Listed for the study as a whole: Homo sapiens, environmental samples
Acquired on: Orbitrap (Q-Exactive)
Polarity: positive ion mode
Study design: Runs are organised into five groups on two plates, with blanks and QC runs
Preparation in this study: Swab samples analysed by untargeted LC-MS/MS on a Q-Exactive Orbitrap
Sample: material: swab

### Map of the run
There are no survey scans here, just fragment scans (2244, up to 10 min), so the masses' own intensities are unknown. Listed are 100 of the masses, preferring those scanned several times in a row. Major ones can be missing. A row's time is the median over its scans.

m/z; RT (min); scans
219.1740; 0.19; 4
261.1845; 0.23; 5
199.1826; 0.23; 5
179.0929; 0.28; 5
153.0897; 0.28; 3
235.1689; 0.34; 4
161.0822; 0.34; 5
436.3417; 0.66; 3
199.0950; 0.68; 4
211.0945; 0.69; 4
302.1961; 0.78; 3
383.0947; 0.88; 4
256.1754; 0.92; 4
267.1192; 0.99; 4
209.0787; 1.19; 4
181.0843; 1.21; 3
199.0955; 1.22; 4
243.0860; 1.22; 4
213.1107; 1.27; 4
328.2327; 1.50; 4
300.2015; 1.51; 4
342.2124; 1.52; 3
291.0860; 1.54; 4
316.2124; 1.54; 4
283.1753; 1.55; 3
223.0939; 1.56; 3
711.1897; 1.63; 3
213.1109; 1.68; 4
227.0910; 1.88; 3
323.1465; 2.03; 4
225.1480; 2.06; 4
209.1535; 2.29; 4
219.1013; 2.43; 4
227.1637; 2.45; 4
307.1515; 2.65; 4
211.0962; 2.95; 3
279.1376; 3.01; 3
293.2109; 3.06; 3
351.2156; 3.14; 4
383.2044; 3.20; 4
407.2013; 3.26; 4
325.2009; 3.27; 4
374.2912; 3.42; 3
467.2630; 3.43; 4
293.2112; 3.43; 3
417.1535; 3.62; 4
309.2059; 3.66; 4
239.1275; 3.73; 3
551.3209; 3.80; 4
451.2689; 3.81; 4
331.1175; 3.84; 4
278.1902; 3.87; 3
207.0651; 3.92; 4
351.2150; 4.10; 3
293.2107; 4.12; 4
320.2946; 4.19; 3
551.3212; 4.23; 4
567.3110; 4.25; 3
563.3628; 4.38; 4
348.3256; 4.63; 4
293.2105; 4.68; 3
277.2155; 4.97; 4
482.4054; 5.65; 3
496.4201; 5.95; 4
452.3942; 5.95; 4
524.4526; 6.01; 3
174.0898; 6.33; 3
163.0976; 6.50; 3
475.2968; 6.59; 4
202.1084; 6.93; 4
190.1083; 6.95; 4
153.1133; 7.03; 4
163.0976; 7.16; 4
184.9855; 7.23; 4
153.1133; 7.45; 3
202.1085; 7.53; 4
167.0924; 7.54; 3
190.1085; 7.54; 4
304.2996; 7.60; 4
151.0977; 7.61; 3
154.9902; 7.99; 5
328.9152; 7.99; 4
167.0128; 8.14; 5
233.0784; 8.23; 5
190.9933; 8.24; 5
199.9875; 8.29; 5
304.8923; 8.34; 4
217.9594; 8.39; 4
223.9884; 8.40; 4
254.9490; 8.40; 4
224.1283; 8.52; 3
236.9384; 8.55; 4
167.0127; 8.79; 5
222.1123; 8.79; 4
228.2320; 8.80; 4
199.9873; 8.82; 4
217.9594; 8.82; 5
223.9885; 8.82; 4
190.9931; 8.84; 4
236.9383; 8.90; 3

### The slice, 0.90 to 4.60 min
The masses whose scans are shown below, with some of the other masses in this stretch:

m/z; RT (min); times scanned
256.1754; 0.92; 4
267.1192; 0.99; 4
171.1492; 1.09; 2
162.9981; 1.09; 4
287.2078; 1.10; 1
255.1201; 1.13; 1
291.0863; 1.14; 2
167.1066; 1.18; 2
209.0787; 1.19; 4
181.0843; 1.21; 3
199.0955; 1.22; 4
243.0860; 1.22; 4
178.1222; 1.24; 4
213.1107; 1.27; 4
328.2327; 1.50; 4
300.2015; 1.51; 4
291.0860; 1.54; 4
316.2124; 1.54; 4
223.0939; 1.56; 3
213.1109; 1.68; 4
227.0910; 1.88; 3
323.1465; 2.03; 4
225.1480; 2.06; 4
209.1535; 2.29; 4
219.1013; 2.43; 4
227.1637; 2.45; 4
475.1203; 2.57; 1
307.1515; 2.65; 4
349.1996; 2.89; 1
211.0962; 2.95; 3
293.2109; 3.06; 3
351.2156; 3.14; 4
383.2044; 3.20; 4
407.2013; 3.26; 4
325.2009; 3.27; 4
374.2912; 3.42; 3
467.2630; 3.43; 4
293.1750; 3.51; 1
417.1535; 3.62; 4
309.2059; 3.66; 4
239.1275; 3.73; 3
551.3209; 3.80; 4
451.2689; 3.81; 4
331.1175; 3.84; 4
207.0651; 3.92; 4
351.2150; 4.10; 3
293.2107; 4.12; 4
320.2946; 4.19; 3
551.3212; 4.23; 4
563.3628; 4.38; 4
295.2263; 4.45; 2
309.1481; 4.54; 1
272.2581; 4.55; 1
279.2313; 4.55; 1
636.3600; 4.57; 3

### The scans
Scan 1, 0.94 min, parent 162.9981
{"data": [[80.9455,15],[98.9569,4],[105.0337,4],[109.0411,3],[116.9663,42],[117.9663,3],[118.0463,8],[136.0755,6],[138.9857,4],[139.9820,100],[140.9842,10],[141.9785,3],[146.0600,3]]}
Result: Likely inorganic or metal-containing ion.

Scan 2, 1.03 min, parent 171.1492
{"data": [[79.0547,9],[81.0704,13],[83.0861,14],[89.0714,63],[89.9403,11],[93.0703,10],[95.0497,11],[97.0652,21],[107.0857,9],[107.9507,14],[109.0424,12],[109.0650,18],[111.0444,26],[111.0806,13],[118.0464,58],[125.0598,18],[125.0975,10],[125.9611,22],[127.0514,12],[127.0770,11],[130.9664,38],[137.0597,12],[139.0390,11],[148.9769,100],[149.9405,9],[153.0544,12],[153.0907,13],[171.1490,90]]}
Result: Ion formula probably C9H19N2O+. Much of the strong signal is not assigned to this ion.

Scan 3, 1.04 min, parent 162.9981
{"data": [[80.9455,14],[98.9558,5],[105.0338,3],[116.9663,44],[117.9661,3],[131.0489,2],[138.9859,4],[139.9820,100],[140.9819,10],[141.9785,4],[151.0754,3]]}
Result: Likely inorganic or metal-containing ion.

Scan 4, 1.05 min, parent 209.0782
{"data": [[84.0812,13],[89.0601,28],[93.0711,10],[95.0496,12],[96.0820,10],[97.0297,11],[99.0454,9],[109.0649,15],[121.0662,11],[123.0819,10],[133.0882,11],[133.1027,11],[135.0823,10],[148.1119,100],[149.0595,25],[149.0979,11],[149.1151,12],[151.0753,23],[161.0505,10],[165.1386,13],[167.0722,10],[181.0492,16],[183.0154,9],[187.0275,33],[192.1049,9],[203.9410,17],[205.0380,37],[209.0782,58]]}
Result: Fragments with one fitting formula: 109.0649 C7H9O+, 95.0496 C6H7O+, 89.0601 C4H9O2+. Formula: undetermined. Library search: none.

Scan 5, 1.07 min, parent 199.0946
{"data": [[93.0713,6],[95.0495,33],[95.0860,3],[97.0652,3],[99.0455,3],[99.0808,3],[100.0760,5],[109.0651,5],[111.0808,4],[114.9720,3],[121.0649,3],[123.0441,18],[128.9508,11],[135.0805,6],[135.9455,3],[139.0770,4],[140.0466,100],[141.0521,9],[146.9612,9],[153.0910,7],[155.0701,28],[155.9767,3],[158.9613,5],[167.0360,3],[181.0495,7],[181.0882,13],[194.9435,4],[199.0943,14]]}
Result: Ion formula probably C8H16NaO4+. Another ion of the same compound would help confirm this. Much of the strong signal is not assigned to this ion.

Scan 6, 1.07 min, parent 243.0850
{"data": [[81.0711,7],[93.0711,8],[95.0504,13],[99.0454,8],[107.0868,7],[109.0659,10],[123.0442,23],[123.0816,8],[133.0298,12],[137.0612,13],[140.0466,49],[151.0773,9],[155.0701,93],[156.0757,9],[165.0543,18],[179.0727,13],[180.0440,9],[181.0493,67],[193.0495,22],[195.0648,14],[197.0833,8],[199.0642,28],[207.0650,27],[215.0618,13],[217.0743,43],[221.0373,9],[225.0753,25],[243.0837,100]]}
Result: Neutral losses: H2O to 225.0753, 2 H2O to 207.0650. Ranked ion formulas (unconfirmed): C11H15O6+, score 0.75. If right, neutral C11H14O6, [M+H]+. Assuming C11H15O6+: assigned product ions: 225.0753 C11H13O5+, 207.0650 C11H11O4+, 195.0648 C10H11O4+, 193.0495 C10H9O4+, 181.0493 C9H9O4+, 165.0543 C9H9O3+, 155.0701 C8H11O3+, 123.0442 C7H7O2+. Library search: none.

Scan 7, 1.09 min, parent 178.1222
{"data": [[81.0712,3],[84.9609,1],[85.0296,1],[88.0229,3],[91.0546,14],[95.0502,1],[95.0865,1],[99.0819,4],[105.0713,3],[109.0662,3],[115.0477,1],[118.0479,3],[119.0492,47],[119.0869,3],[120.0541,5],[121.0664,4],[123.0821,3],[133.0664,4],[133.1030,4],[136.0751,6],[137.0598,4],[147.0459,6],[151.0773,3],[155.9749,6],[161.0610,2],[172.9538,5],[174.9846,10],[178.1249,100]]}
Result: Neutral losses: C3H6 to 136.0751, C3H9N to 119.0492. Fragments with one fitting formula: 91.0546 C7H7+. Ranked ion formulas (unconfirmed): C11H16NO+, score 0.13. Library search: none.

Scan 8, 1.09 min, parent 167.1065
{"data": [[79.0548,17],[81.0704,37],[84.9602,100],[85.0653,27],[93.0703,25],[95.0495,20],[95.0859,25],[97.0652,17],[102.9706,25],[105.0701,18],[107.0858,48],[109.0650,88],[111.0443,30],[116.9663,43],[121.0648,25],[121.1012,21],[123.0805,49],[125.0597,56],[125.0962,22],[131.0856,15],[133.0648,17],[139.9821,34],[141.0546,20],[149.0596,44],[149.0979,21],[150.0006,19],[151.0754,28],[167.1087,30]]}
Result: Neutral losses: C3H6 to 125.0597, C2H6O to 121.0648, C4H8 to 111.0443, C2H4O2 to 107.0858. Fragments with one fitting formula: 125.0962 C8H13O+, 125.0597 C7H9O2+, 123.0805 C8H11O+, 121.1012 C9H13+, 121.0648 C8H9O+, 111.0443 C6H7O2+, 109.0650 C7H9O+, 107.0858 C8H11+, 105.0701 C8H9+, 97.0652 C6H9O+, 95.0859 C7H11+, 95.0495 C6H7O+, 93.0703 C7H9+, 85.0653 C5H9O+, 81.0704 C6H9+, 79.0548 C6H7+. Formula: undetermined. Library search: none.

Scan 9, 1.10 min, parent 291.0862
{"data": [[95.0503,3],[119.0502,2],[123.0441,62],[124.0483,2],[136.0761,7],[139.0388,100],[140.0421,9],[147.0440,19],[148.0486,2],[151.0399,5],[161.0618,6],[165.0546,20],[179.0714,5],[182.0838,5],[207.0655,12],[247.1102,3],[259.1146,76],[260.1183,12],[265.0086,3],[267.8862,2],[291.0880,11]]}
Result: Likely epicatechin, Oc1cc(O)c2c(c1)OC(c1ccc(O)c(O)c1)C(O)C2 (C15H14O6, [M+H]+). Likely class: Flavonoids.
Peak assignments:
123.0441 = C7H7O2+ (loss of C8H8O4)
139.0388 = C7H7O3+ (loss of C8H8O3)
147.0440 = C9H7O2+ (loss of C6H8O4)
165.0546 = C9H9O3+ (loss of C6H6O3)
207.0655 = C11H11O4+ (loss of C4H4O2)
291.0880 = C15H15O6+ (precursor)
Chance of each structure for C15H14O6 [M+H]+:
epicatechin, Oc1cc(O)c2c(c1)OC(c1ccc(O)c(O)c1)C(O)C2, p=82%
Oc1cc(O)c(CC2OC2c2ccc(O)c(O)c2)c(O)c1, p=3%
other, p=15%

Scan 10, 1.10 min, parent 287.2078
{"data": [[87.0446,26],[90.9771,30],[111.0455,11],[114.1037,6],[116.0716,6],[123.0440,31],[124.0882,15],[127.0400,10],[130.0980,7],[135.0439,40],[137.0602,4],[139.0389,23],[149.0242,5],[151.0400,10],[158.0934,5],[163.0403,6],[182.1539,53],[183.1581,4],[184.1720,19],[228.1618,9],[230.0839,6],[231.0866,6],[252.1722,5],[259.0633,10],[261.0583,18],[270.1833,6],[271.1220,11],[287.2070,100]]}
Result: Fragments with one fitting formula: 87.0446 C4H7O2+. Formula: undetermined. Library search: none.

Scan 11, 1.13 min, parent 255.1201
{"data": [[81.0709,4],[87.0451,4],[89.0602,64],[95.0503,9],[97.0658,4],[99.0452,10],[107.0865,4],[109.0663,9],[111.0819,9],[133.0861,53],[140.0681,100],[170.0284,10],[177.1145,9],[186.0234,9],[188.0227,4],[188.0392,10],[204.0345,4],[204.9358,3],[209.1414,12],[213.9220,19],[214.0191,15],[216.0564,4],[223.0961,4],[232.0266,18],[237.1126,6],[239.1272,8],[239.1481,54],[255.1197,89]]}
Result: Ion formula probably C11H20NaO5+. The call may need more than this one scan.

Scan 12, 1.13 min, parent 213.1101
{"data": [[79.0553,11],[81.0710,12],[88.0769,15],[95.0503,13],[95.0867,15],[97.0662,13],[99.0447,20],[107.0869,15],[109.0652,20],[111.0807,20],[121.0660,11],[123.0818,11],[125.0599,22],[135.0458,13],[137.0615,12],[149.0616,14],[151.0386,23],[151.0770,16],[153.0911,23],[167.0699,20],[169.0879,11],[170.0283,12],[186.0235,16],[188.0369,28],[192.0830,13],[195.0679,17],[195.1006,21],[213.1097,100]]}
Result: Ion formula probably C9H18NaO4+. The call may need more than this one scan.

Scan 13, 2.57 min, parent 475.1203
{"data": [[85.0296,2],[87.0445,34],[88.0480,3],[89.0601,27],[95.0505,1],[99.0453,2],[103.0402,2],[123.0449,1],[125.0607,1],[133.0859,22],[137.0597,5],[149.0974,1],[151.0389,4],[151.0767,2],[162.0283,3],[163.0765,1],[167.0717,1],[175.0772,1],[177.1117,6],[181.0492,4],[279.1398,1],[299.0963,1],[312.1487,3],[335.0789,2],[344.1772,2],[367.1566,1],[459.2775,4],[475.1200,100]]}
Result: [M+Na]+ of C21H24O11; a weak lead is COc1cc(C(=O)OCC2OC(Oc3ccc(O)cc3OC)C(O)C(O)C2O)ccc1O or something close to it.
Peak assignments:
87.0445 = C4H7O2+
89.0601 = C4H9O2+
133.0859 = C6H13O3+
137.0597 = C8H9O2+
151.0389 = C8H7O3+
177.1117 = C8H17O4+
181.0492 = C9H9O4+
475.1200 = C21H24NaO11+ (precursor)

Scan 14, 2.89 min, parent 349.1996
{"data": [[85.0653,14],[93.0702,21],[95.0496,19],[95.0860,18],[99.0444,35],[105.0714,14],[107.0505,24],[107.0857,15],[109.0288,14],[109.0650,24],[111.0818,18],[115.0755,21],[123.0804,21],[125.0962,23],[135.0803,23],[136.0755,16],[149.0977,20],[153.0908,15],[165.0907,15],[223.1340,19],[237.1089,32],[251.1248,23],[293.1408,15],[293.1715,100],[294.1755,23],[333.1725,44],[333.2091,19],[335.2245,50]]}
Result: Ion formula probably C20H29O5+. Another ion of the same compound would help confirm this.

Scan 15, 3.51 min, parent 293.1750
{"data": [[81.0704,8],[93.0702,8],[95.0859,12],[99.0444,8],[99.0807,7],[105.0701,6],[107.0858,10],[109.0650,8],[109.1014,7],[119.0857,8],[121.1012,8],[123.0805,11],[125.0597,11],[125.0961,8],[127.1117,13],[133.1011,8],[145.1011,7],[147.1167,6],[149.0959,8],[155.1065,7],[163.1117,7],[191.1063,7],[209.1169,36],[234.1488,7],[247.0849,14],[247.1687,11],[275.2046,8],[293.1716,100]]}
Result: Neutral losses: CH2O2 to 247.1687, C6H10O4 to 147.1167. Fragments with one fitting formula: 163.1117 C11H15O+, 155.1065 C9H15O2+, 149.0959 C10H13O+, 147.1167 C11H15+, 145.1011 C11H13+, 133.1011 C10H13+, 127.1117 C8H15O+, 125.0961 C8H13O+, 125.0597 C7H9O2+, 123.0805 C8H11O+, 121.1012 C9H13+, 119.0857 C9H11+, 109.1014 C8H13+, 109.0650 C7H9O+, 107.0858 C8H11+, 105.0701 C8H9+, 99.0807 C6H11O+, 99.0444 C5H7O2+, 95.0859 C7H11+, 93.0702 C7H9+, 81.0704 C6H9+. Formula: undetermined. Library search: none.

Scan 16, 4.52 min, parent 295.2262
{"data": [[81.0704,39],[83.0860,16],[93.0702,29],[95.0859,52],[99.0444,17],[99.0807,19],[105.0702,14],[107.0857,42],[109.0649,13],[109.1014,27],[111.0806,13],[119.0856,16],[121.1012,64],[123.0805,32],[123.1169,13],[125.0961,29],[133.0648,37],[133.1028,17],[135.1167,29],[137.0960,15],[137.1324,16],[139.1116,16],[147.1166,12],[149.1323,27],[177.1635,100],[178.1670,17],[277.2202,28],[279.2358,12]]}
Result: Likely formula C18H30O3 ([M+H]+, ion C18H31O3+).
Peak assignments:
81.0704 = C6H9+
83.0860 = C6H11+
93.0702 = C7H9+
95.0859 = C7H11+
99.0444 = C5H7O2+ (loss of C13H24O)
99.0807 = C6H11O+ (loss of C12H20O2)
105.0702 = C8H9+ (loss of C10H22O3)
107.0857 = C8H11+ (loss of C10H20O3)
109.0649 = C7H9O+ (loss of C11H22O2)
109.1014 = C8H13+ (loss of C10H18O3)
111.0806 = C7H11O+ (loss of C11H20O2)
119.0856 = C9H11+ (loss of C9H20O3)
121.1012 = C9H13+ (loss of C9H18O3)
123.0805 = C8H11O+ (loss of C10H20O2)
123.1169 = C9H15+ (loss of C9H16O3)
125.0961 = C8H13O+ (loss of C10H18O2)
133.0648 = C9H9O+
135.1167 = C10H15+ (loss of C8H16O3)
137.0960 = C9H13O+ (loss of C9H18O2)
137.1324 = C10H17+ (loss of C8H14O3)
139.1116 = C9H15O+ (loss of C9H16O2)
147.1166 = C11H15+ (loss of C7H16O3)
149.1323 = C11H17+ (loss of C7H14O3)
177.1635 = C13H21+ (loss of C5H10O3)

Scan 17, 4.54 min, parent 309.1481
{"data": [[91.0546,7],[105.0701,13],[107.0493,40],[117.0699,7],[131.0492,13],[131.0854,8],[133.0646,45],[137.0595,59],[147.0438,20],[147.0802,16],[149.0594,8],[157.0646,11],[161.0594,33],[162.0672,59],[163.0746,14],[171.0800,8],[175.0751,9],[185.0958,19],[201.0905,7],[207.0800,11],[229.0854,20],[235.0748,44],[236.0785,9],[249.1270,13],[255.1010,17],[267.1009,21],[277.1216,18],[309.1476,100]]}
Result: The ion is C20H21O3+.
Peak assignments:
91.0546 = C7H7+
105.0701 = C8H9+
107.0493 = C7H7O+
117.0699 = C9H9+ (loss of C11H12O3)
131.0492 = C9H7O+ (loss of C11H14O2)
131.0854 = C10H11+ (loss of C10H10O3)
133.0646 = C9H9O+ (loss of C11H12O2)
137.0595 = C8H9O2+ (loss of C12H12O)
147.0438 = C9H7O2+ (loss of C11H14O)
147.0802 = C10H11O+ (loss of C10H10O2)
149.0594 = C9H9O2+ (loss of C11H12O)
157.0646 = C11H9O+ (loss of C9H12O2)
161.0594 = C10H9O2+ (loss of C10H12O)
162.0672 = C10H10O2+•
163.0746 = C10H11O2+ (loss of C10H10O)
171.0800 = C12H11O+ (loss of C8H10O2)
175.0751 = C11H11O2+ (loss of C9H10O)
185.0958 = C13H13O+ (loss of C7H8O2)
201.0905 = C13H13O2+ (loss of C7H8O)
207.0800 = C15H11O+ (loss of C5H10O2)
229.0854 = C14H13O3+ (loss of C6H8)
235.0748 = C16H11O2+ (loss of C4H10O)
249.1270 = C18H17O+ (loss of C2H4O2)
255.1010 = C16H15O3+ (loss of C4H6)
267.1009 = C17H15O3+ (loss of C3H6)
277.1216 = C19H17O2+ (loss of CH4O)
309.1476 = C20H21O3+ (precursor)

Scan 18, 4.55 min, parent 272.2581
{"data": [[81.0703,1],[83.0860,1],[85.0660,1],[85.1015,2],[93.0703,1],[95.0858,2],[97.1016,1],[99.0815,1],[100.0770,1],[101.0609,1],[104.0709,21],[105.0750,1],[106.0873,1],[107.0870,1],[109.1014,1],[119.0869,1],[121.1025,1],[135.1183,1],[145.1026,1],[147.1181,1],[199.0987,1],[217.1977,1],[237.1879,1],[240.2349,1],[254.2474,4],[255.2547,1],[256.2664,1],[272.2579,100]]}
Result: The ion is C16H34NO2+.
Peak assignments:
81.0703 = C6H9+
83.0860 = C6H11+ (loss of C10H23NO2)
85.1015 = C6H13+ (loss of C10H21NO2)
93.0703 = C7H9+
95.0858 = C7H11+
97.1016 = C7H13+ (loss of C9H21NO2)
104.0709 = C4H10NO2+ (loss of C12H24)
109.1014 = C8H13+
254.2474 = C16H32NO+ (loss of H2O)
272.2579 = C16H34NO2+ (precursor)

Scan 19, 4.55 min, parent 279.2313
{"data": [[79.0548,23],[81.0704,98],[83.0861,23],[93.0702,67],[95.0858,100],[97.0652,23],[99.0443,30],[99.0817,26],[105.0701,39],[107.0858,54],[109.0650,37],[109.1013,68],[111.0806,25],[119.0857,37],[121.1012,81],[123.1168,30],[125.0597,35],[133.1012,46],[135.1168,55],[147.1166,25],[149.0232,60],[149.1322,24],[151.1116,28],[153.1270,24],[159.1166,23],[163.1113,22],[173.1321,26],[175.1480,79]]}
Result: Tentative: FA 18:3 (C18H30O2, [M+H]+).
Peak assignments:
79.0548 = C6H7+
81.0704 = C6H9+ (loss of C12H22O2)
83.0861 = C6H11+ (loss of C12H20O2)
93.0702 = C7H9+ (loss of C11H22O2)
95.0858 = C7H11+ (loss of C11H20O2)
97.0652 = C6H9O+ (loss of C12H22O)
105.0701 = C8H9+ (loss of C10H22O2)
107.0858 = C8H11+ (loss of C10H20O2)
109.0650 = C7H9O+ (loss of C11H22O)
109.1013 = C8H13+ (loss of C10H18O2)
111.0806 = C7H11O+ (loss of C11H20O)
119.0857 = C9H11+ (loss of C9H20O2)
121.1012 = C9H13+ (loss of C9H18O2)
123.1168 = C9H15+ (loss of C9H16O2)
133.1012 = C10H13+ (loss of C8H18O2)
135.1168 = C10H15+ (loss of C8H16O2)
147.1166 = C11H15+ (loss of C7H16O2)
149.1322 = C11H17+ (loss of C7H14O2)
151.1116 = C10H15O+ (loss of C8H16O)
163.1113 = C11H15O+ (loss of C7H16O)

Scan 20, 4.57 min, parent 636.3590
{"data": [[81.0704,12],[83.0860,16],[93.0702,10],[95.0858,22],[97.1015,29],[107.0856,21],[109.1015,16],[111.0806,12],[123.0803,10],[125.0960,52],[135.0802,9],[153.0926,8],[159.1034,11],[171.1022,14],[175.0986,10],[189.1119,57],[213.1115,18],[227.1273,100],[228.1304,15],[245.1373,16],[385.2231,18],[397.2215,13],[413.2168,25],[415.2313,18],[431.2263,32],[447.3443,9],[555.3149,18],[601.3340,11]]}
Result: Likely formula C30H50O13 ([M+NH4]+, ion C30H54NO13+).
Peak assignments:
81.0704 = C6H9+
83.0860 = C6H11+
93.0702 = C7H9+
95.0858 = C7H11+
97.1015 = C7H13+
107.0856 = C8H11+
109.1015 = C8H13+
111.0806 = C7H11O+
123.0803 = C8H11O+
125.0960 = C8H13O+
135.0802 = C9H11O+
159.1034 = C11H13N+•
171.1022 = C9H15O3+
175.0986 = C11H13NO+•
189.1119 = C9H17O4+
213.1115 = C11H17O4+
227.1273 = C12H19O4+
245.1373 = C12H21O5+
385.2231 = C20H33O7+
397.2215 = C21H33O7+
413.2168 = C21H33O8+
415.2313 = C21H35O8+
431.2263 = C21H35O9+
555.3149 = C29H47O10+

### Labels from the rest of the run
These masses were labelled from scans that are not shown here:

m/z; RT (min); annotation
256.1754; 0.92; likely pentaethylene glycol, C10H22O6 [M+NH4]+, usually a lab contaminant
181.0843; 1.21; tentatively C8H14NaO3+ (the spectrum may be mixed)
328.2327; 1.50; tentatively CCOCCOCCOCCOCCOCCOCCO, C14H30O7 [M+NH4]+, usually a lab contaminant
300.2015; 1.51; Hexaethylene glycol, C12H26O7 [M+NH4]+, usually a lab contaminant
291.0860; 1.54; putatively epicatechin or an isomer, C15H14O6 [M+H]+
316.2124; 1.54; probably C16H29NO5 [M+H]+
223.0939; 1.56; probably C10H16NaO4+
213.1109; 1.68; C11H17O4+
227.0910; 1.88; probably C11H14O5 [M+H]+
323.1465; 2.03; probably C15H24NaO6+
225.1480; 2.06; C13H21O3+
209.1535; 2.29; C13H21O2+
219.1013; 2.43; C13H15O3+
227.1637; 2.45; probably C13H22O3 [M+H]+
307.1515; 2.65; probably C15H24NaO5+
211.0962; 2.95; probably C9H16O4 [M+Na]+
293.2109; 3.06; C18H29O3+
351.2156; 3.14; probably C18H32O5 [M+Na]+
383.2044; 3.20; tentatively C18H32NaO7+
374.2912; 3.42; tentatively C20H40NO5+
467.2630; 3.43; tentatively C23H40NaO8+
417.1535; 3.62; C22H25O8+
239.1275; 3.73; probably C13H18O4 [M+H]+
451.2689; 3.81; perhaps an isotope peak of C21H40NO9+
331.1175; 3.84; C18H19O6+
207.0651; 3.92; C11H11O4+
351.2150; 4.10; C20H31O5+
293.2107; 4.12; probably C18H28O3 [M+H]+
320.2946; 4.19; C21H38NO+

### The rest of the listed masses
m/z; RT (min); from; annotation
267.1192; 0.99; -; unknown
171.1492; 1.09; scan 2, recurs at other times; tentatively C9H19N2O+ (the spectrum may be mixed) (perhaps background, or a peak's tail)
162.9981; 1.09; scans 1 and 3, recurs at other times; probably an inorganic or metal-containing ion (perhaps background, or a peak's tail)
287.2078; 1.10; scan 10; unknown
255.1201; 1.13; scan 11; tentatively C11H20NaO5+
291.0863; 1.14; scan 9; likely epicatechin, C15H14O6 [M+H]+
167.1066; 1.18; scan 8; unknown
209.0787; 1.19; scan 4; unknown
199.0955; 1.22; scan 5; tentatively C8H16NaO4+ (the spectrum may be mixed)
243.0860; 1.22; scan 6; unknown
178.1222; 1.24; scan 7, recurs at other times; unknown (perhaps background, or a peak's tail)
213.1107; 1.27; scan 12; tentatively C9H18NaO4+
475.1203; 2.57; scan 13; tentatively COc1cc(C(=O)OCC2OC(Oc3ccc(O)cc3OC)C(O)C(O)C2O)ccc1O or an isomer, C21H24O11 [M+Na]+
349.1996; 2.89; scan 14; tentatively C20H29O5+
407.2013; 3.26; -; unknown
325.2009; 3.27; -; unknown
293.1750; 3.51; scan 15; unknown
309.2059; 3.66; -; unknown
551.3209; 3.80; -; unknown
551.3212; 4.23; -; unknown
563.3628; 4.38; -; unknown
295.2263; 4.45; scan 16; probably C18H30O3 [M+H]+
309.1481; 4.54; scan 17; C20H21O3+
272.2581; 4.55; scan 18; C16H34NO2+
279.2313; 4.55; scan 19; tentatively FA 18:3 or an isomer, C18H30O2 [M+H]+
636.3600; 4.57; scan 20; probably C30H50O13 [M+NH4]+